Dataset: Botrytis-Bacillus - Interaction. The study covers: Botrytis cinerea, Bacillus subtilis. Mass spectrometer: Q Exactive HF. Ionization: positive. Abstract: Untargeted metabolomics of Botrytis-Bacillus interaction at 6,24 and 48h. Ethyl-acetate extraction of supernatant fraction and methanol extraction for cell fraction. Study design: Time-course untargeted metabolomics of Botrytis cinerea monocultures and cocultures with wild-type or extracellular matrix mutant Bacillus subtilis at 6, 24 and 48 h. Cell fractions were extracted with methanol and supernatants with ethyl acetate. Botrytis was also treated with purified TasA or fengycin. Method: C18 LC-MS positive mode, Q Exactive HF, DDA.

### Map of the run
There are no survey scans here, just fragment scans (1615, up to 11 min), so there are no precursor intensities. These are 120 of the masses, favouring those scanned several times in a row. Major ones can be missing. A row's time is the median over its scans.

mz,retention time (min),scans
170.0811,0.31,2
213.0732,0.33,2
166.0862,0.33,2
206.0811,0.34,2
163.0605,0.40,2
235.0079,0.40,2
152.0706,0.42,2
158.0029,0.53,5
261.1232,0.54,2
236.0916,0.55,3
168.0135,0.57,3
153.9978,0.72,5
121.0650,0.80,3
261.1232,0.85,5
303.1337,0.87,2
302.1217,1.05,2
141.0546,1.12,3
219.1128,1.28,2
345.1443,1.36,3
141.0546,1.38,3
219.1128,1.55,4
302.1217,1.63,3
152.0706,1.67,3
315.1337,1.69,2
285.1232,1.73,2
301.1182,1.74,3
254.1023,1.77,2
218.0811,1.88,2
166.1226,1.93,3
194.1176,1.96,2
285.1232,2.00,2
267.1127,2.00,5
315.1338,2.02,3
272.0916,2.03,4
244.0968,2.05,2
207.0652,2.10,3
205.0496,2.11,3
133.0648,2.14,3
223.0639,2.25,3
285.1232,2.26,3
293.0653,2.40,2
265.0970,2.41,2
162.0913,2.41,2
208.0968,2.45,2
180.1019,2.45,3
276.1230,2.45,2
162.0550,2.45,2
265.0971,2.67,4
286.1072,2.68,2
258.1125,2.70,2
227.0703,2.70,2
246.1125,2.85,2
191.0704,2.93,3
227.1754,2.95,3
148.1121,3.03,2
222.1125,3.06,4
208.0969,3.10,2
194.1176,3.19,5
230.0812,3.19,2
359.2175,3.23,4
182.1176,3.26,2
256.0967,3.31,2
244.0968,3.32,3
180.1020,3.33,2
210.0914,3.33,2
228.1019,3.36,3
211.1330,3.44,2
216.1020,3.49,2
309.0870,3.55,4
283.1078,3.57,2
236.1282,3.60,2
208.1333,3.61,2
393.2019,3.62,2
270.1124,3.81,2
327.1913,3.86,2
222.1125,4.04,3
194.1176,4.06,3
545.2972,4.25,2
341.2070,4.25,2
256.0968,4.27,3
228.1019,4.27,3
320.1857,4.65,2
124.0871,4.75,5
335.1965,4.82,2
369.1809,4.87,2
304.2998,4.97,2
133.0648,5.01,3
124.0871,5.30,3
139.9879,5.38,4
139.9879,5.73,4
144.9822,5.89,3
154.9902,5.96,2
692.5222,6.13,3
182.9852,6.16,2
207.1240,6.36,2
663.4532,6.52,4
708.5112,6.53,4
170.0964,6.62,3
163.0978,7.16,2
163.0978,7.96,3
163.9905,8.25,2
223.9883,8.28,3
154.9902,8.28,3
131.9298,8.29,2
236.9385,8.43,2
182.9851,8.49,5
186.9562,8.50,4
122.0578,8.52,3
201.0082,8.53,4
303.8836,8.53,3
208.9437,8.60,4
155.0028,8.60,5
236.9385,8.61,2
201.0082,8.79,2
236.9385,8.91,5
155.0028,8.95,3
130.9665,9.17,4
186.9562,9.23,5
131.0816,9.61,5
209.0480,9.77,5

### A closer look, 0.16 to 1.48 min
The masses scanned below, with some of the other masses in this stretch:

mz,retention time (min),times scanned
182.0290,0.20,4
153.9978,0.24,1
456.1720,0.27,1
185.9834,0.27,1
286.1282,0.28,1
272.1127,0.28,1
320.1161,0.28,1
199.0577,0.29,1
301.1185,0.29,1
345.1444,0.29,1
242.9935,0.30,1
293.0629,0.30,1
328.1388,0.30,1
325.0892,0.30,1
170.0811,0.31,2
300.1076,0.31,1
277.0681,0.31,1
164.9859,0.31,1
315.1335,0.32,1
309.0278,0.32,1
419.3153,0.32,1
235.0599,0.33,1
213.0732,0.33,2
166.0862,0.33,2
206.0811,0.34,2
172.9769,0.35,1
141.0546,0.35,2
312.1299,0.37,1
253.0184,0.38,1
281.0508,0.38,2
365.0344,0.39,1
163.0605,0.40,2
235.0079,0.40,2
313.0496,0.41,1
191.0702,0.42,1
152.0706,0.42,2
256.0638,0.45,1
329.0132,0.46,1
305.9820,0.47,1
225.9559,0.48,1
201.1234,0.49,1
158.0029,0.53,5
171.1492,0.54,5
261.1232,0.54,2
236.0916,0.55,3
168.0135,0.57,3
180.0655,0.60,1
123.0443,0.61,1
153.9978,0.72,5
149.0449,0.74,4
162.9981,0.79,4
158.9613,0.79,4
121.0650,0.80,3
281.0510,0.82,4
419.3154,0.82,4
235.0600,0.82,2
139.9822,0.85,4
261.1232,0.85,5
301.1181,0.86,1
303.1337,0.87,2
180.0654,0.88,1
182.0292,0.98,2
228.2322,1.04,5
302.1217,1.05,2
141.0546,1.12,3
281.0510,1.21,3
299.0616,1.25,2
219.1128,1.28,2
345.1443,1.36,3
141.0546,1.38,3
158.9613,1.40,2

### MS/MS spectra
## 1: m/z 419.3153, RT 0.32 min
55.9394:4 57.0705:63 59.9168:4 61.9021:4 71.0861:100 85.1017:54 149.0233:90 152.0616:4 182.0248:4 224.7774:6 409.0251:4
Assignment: C26H43O4+; most likely C26H42O4 as [M+H]+. No structure assigned. Estimated probability 0.97. Class: Benzene and substituted derivatives.
Peak formulas, by exact mass: 149.0233 C8H5O3+; 85.1017 C6H13+; 71.0861 C5H11+; 57.0705 C4H9+

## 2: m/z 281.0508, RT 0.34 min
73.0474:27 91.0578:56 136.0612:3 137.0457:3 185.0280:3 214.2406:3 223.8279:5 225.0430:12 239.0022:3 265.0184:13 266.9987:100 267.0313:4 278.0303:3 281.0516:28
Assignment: Reads as siloxane background ion. Estimated probability 0.95.

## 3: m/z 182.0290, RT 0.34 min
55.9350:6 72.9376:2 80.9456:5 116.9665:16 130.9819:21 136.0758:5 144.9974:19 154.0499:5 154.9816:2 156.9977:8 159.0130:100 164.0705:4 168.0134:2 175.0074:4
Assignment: Reads as inorganic or metal-containing ion. This scan alone may not settle the call. Estimated probability 0.78.

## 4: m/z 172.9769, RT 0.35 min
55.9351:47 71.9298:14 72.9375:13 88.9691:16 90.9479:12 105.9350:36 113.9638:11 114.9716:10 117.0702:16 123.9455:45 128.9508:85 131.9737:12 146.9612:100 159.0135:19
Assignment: Reads as inorganic or metal-containing ion. Estimated probability 0.80.

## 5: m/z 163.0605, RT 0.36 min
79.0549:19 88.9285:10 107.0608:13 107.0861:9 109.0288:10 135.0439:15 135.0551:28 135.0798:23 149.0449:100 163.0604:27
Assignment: Reads as siloxane background ion. Estimated probability 0.95.

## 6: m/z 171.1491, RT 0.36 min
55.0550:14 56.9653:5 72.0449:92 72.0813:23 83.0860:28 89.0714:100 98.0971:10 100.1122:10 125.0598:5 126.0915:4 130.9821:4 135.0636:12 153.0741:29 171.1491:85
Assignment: C9H19N2O+; most likely C9H18N2O as [M+H]+. No structure assigned. Estimated probability 0.84.
Peak formulas, by exact mass: 171.1491 precursor; 126.0915 C7H12NO+; 100.1122 C6H14N+; 98.0971 C6H12N+; 89.0714 C3H9N2O+; 83.0860 C6H11+; 72.0813 C4H10N+; 72.0449 C3H6NO+; 55.0550 C4H7+
Ranked candidates for C9H18N2O [M+H]+: 3-Cyclohexyl-1,1-dimethylurea, CN(C)C(=O)NC1CCCCC1: 24%; other: 76%

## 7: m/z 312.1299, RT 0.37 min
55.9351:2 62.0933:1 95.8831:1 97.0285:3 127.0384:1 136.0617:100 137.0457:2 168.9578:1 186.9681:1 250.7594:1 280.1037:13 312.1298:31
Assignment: C12H18N5O5+; most likely C12H17N5O5 as [M+H]+. No structure assigned. This scan alone may not settle the call. Estimated probability 0.76.
Peak formulas, by exact mass: 312.1298 precursor; 280.1037 C11H14N5O4+; 136.0617 C5H6N5+

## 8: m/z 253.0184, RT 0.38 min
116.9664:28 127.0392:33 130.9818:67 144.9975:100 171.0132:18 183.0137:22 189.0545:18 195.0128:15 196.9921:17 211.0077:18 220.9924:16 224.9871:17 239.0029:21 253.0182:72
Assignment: Mass differences fit C2H4 to 224.9871, CH4O to 220.9924, C2H2O to 211.0077. Small ions: 127.0392 C6H7O3+.

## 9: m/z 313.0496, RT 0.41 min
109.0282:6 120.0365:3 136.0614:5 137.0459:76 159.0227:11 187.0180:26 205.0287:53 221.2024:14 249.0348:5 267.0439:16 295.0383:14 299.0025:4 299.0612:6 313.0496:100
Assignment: Mass differences fit H2O to 295.0383, CH2O2 to 267.0439. Small ions: 109.0282 C6H5O2+.

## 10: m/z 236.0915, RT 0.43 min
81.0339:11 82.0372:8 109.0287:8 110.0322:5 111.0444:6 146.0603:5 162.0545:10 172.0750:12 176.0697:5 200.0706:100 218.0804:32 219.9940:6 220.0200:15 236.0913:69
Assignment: The ion is C12H14NO4+. This scan alone may not settle the call. Estimated probability 0.97.
Peak formulas, by exact mass: 236.0913 precursor; 200.0706 C12H10NO2+; 172.0750 C11H10NO+; 162.0545 C9H8NO2+; 146.0603 C9H8NO+; 111.0444 C6H7O2+; 109.0287 C6H5O2+; 81.0339 C5H5O+

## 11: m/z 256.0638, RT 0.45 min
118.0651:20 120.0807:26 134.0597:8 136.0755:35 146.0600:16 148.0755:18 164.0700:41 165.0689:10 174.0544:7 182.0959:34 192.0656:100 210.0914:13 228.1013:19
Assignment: Small ions: 148.0755 C9H10NO+, 146.0600 C9H8NO+, 136.0755 C8H10NO+, 120.0807 C8H10N+, 118.0651 C8H8N+. Commonly read as 136.0755 (tyrosine immonium), 120.0807 (phenylalanine immonium), though other structures fit.

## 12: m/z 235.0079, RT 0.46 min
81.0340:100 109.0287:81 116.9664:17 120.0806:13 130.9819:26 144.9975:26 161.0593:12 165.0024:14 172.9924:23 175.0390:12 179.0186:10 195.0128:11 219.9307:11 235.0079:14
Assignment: Tentative formulas, best first: C7H7O9+, score 0.10. Small ions: 109.0287 C6H5O2+, 81.0340 C5H5O+.

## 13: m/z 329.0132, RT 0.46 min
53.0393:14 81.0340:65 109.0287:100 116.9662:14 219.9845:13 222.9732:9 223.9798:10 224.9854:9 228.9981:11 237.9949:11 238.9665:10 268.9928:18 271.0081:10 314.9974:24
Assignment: Tentative formulas, best first: C13H8ClF2N2O4+, score 0.30; C12H14BrN2O4+, score 0.12. Mass differences fit C2H4O2 to 268.9928. Small ions: 109.0287 C6H5O2+, 81.0340 C5H5O+.

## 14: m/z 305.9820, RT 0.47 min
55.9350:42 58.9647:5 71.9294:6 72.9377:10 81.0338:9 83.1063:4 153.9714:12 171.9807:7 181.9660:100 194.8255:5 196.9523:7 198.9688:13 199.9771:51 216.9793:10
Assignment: Reads as inorganic or metal-containing ion. Estimated probability 0.80.

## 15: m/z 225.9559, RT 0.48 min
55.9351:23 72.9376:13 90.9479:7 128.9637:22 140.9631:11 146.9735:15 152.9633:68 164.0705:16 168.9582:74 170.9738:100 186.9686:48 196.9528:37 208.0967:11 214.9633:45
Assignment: Reads as inorganic or metal-containing ion. Estimated probability 0.80.

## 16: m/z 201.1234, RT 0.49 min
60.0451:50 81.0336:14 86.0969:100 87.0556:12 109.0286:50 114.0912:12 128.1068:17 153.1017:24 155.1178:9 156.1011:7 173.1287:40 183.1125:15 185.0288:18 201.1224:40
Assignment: C9H17N2O3+; most likely C9H16N2O3 as [M+H]+. No structure assigned. Estimated probability 0.86.
Peak formulas, by exact mass: 201.1224 precursor; 183.1125 C9H15N2O2+; 173.1287 C8H17N2O2+; 155.1178 C8H15N2O+; 153.1017 C8H13N2O+; 128.1068 C7H14NO+; 114.0912 C6H12NO+; 109.0286 C6H5O2+; 87.0556 C3H7N2O+; 86.0969 C5H12N+; 81.0336 C5H5O+; 60.0451 C2H6NO+

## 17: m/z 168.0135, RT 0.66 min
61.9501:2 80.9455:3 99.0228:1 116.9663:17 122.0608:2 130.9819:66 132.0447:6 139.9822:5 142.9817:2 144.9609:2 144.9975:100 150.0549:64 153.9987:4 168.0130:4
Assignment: Reads as inorganic or metal-containing ion. This scan alone may not settle the call. Estimated probability 0.78.

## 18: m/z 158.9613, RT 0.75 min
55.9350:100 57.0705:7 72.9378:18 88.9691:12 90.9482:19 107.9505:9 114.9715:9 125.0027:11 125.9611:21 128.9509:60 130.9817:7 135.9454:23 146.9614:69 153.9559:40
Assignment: Reads as salt cluster ion. Estimated probability 0.80.

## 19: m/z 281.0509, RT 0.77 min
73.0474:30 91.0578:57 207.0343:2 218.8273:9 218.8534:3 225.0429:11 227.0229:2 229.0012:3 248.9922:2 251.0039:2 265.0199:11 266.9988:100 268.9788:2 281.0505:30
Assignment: Reads as siloxane background ion. Estimated probability 0.95.

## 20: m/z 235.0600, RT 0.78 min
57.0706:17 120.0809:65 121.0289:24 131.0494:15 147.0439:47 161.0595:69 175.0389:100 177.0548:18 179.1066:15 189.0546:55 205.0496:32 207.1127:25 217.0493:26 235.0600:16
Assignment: Mass differences fit CH2O to 205.0496, CH2O2 to 189.0546, C2H4O2 to 175.0389, C2H2O3 to 161.0595.

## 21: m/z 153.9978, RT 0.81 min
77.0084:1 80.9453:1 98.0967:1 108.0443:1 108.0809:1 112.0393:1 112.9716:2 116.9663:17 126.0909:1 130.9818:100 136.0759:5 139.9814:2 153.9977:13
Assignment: Reads as inorganic or metal-containing ion. Estimated probability 0.80.

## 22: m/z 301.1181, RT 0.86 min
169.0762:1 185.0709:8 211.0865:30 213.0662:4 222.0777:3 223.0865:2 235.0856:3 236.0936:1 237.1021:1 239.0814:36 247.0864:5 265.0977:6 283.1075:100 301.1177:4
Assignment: Tentatively 3,4,5-trihydroxy-1-(9H-pyrido[3,4-b]indol-1-yl)pentan-1-one, O=C(CC(O)C(O)CO)c1nccc2c1[nH]c1ccccc12 (C16H16N2O4, [M+H]+). Estimated probability 0.64. Class: Harmala alkaloids.
Peak formulas, by exact mass: 301.1177 precursor; 283.1075 C16H15N2O3+; 265.0977 C16H13N2O2+; 247.0864 C16H11N2O+; 239.0814 C14H11N2O2+; 211.0865 C13H11N2O+; 185.0709 C11H9N2O+
Ranked candidates for C16H16N2O4 [M+H]+: 3,4,5-trihydroxy-1-(9H-pyrido[3,4-b]indol-1-yl)pentan-1-one, O=C(CC(O)C(O)CO)c1nccc2c1[nH]c1ccccc12: 64%; 3,4,5-trihydroxy-2-(9H-pyrido[3,4-b]indol-1-yl)pentanal, O=CC(c1nccc2c1[nH]c1ccccc12)C(O)C(O)CO: 3%; other: 33%

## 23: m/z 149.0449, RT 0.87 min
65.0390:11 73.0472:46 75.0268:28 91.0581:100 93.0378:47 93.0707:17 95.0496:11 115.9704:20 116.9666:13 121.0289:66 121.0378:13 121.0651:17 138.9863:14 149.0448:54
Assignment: Small ions: 95.0496 C6H7O+.

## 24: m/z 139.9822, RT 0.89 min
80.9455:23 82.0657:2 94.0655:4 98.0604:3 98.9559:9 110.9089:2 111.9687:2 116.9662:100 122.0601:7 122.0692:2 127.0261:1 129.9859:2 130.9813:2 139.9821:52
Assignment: Reads as inorganic or metal-containing ion. Estimated probability 0.80.

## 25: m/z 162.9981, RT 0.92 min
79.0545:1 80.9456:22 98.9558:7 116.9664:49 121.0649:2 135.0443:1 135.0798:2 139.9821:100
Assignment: Reads as inorganic or metal-containing ion. Estimated probability 0.80.

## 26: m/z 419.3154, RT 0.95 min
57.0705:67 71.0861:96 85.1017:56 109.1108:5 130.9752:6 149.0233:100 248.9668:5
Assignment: C26H43O4+; most likely C26H42O4 as [M+H]+. No structure assigned. Estimated probability 0.98. Class: Benzene and substituted derivatives.
Peak formulas, by exact mass: 149.0233 C8H5O3+; 85.1017 C6H13+; 71.0861 C5H11+; 57.0705 C4H9+

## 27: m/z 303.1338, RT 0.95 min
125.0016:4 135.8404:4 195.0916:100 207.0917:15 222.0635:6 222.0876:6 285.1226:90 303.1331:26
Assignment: Tentatively Aspergillspin B, OCC(O)C(O)CC(O)c1nccc2c1[nH]c1ccccc12 (C16H18N2O4, [M+H]+). Estimated probability 0.54.
Peak formulas, by exact mass: 303.1331 precursor; 207.0917 C14H11N2+; 195.0916 C13H11N2+
Ranked candidates for C16H18N2O4 [M+H]+: Aspergillspin B, OCC(O)C(O)CC(O)c1nccc2c1[nH]c1ccccc12: 54%; other: 46%

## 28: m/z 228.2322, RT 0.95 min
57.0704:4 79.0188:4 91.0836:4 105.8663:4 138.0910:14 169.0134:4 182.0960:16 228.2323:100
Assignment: Tentative composition C14H30NO+. This scan alone may not settle the call.

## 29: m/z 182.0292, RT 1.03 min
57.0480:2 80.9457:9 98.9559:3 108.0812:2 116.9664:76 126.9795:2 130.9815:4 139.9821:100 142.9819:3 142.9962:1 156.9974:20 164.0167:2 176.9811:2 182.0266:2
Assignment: Reads as inorganic or metal-containing ion. Estimated probability 0.80.

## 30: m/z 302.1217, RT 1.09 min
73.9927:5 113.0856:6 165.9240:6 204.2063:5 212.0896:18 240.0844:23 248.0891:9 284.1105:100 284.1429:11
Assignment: Tentative composition C16H17N2O4+. What was isolated is the M+1 isotope of that ion.

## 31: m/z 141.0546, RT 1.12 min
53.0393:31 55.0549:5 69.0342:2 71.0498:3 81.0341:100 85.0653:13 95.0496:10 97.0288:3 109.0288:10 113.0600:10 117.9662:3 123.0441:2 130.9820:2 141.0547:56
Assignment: C7H9O3+; most likely C7H8O3 as [M+H]+. No structure assigned. Estimated probability 0.73.
Peak formulas, by exact mass: 141.0547 precursor; 113.0600 C6H9O2+; 109.0288 C6H5O2+; 95.0496 C6H7O+; 85.0653 C5H9O+; 81.0341 C5H5O+; 55.0549 C4H7+; 53.0393 C4H5+
Ranked candidates for C7H8O3 [M+H]+: COCc1ccc(C=O)o1: 15%; 4-methoxycyclohex-4-ene-1,2-dione, COC1=CCC(=O)C(=O)C1: 4%; 4-methoxycyclohex-4-ene-1,3-dione, COC1=CCC(=O)CC1=O: 3%; other: 78%

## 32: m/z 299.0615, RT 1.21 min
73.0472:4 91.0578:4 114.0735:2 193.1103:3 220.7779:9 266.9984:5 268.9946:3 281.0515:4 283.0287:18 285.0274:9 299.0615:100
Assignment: Reads as metal adduct ion. Estimated probability 0.52.

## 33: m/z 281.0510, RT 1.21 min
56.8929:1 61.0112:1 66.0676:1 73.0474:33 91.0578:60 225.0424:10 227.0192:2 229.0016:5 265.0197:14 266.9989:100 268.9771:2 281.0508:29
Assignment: Reads as siloxane background ion. Estimated probability 0.95.

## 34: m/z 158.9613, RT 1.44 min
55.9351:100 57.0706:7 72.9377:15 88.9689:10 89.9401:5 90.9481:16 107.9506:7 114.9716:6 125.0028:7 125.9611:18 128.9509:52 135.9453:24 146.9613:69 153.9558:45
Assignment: Reads as salt cluster ion. Estimated probability 0.80.

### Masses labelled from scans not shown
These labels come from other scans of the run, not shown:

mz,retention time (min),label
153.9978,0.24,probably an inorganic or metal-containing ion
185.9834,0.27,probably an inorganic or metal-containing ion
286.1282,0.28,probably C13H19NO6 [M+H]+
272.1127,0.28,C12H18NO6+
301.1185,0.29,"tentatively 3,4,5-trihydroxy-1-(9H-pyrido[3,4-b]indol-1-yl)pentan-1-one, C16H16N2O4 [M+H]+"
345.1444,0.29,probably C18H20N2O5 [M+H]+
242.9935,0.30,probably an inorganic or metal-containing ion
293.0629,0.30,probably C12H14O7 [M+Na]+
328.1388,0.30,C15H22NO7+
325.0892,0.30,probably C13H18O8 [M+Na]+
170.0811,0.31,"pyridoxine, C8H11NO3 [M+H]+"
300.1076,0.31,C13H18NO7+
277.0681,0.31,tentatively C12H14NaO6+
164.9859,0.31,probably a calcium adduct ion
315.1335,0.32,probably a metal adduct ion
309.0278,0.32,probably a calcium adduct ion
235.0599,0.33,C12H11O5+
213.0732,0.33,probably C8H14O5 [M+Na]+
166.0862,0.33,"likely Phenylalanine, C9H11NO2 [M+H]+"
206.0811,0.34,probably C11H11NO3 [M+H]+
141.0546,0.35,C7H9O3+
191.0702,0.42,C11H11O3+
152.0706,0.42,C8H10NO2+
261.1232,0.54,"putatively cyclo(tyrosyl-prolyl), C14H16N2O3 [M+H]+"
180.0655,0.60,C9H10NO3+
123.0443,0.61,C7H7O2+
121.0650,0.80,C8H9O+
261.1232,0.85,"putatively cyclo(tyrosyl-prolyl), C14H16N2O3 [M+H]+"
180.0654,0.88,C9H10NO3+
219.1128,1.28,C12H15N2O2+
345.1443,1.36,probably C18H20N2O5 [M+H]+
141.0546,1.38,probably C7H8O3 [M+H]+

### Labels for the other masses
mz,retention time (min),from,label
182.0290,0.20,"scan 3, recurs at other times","probably an inorganic or metal-containing ion (perhaps background, or a peak's tail)"
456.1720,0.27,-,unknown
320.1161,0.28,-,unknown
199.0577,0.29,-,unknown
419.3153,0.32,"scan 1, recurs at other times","probably C26H42O4 [M+H]+ (perhaps background, or a peak's tail)"
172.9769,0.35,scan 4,probably an inorganic or metal-containing ion
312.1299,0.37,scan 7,probably C12H17N5O5 [M+H]+
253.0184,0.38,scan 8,unknown
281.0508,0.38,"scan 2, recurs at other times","probably a siloxane background ion (perhaps background, or a peak's tail)"
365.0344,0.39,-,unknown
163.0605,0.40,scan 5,probably a siloxane background ion
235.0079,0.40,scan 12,unknown
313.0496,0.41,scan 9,unknown
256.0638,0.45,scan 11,unknown
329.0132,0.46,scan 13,unknown
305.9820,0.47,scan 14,probably an inorganic or metal-containing ion
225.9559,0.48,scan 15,probably an inorganic or metal-containing ion
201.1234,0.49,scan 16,probably C9H16N2O3 [M+H]+
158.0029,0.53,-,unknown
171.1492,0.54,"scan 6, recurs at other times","probably C9H18N2O [M+H]+ (perhaps background, or a peak's tail)"
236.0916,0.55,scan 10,probably C12H14NO4+
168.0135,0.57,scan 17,probably an inorganic or metal-containing ion
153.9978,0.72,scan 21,probably an inorganic or metal-containing ion
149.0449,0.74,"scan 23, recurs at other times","unknown (perhaps background, or a peak's tail)"
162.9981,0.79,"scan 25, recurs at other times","probably an inorganic or metal-containing ion (perhaps background, or a peak's tail)"
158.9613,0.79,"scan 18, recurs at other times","probably a salt cluster ion (perhaps background, or a peak's tail)"
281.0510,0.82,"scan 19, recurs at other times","probably a siloxane background ion (perhaps background, or a peak's tail)"
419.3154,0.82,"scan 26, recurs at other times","probably C26H42O4 [M+H]+ (perhaps background, or a peak's tail)"
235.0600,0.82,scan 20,unknown
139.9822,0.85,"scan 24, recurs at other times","probably an inorganic or metal-containing ion (perhaps background, or a peak's tail)"
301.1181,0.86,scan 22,"tentatively 3,4,5-trihydroxy-1-(9H-pyrido[3,4-b]indol-1-yl)pentan-1-one, C16H16N2O4 [M+H]+"
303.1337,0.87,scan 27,"tentatively Aspergillspin B, C16H18N2O4 [M+H]+"
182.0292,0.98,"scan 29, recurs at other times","probably an inorganic or metal-containing ion (perhaps background, or a peak's tail)"
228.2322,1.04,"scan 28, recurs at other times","tentatively C14H30NO+ (perhaps background, or a peak's tail)"
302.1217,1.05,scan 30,perhaps an isotope peak of C16H17N2O4+
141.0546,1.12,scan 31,probably C7H8O3 [M+H]+
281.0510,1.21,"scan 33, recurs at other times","probably a siloxane background ion (perhaps background, or a peak's tail)"
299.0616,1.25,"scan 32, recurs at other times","probably a metal adduct ion (perhaps background, or a peak's tail)"
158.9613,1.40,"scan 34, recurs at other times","probably a salt cluster ion (perhaps background, or a peak's tail)"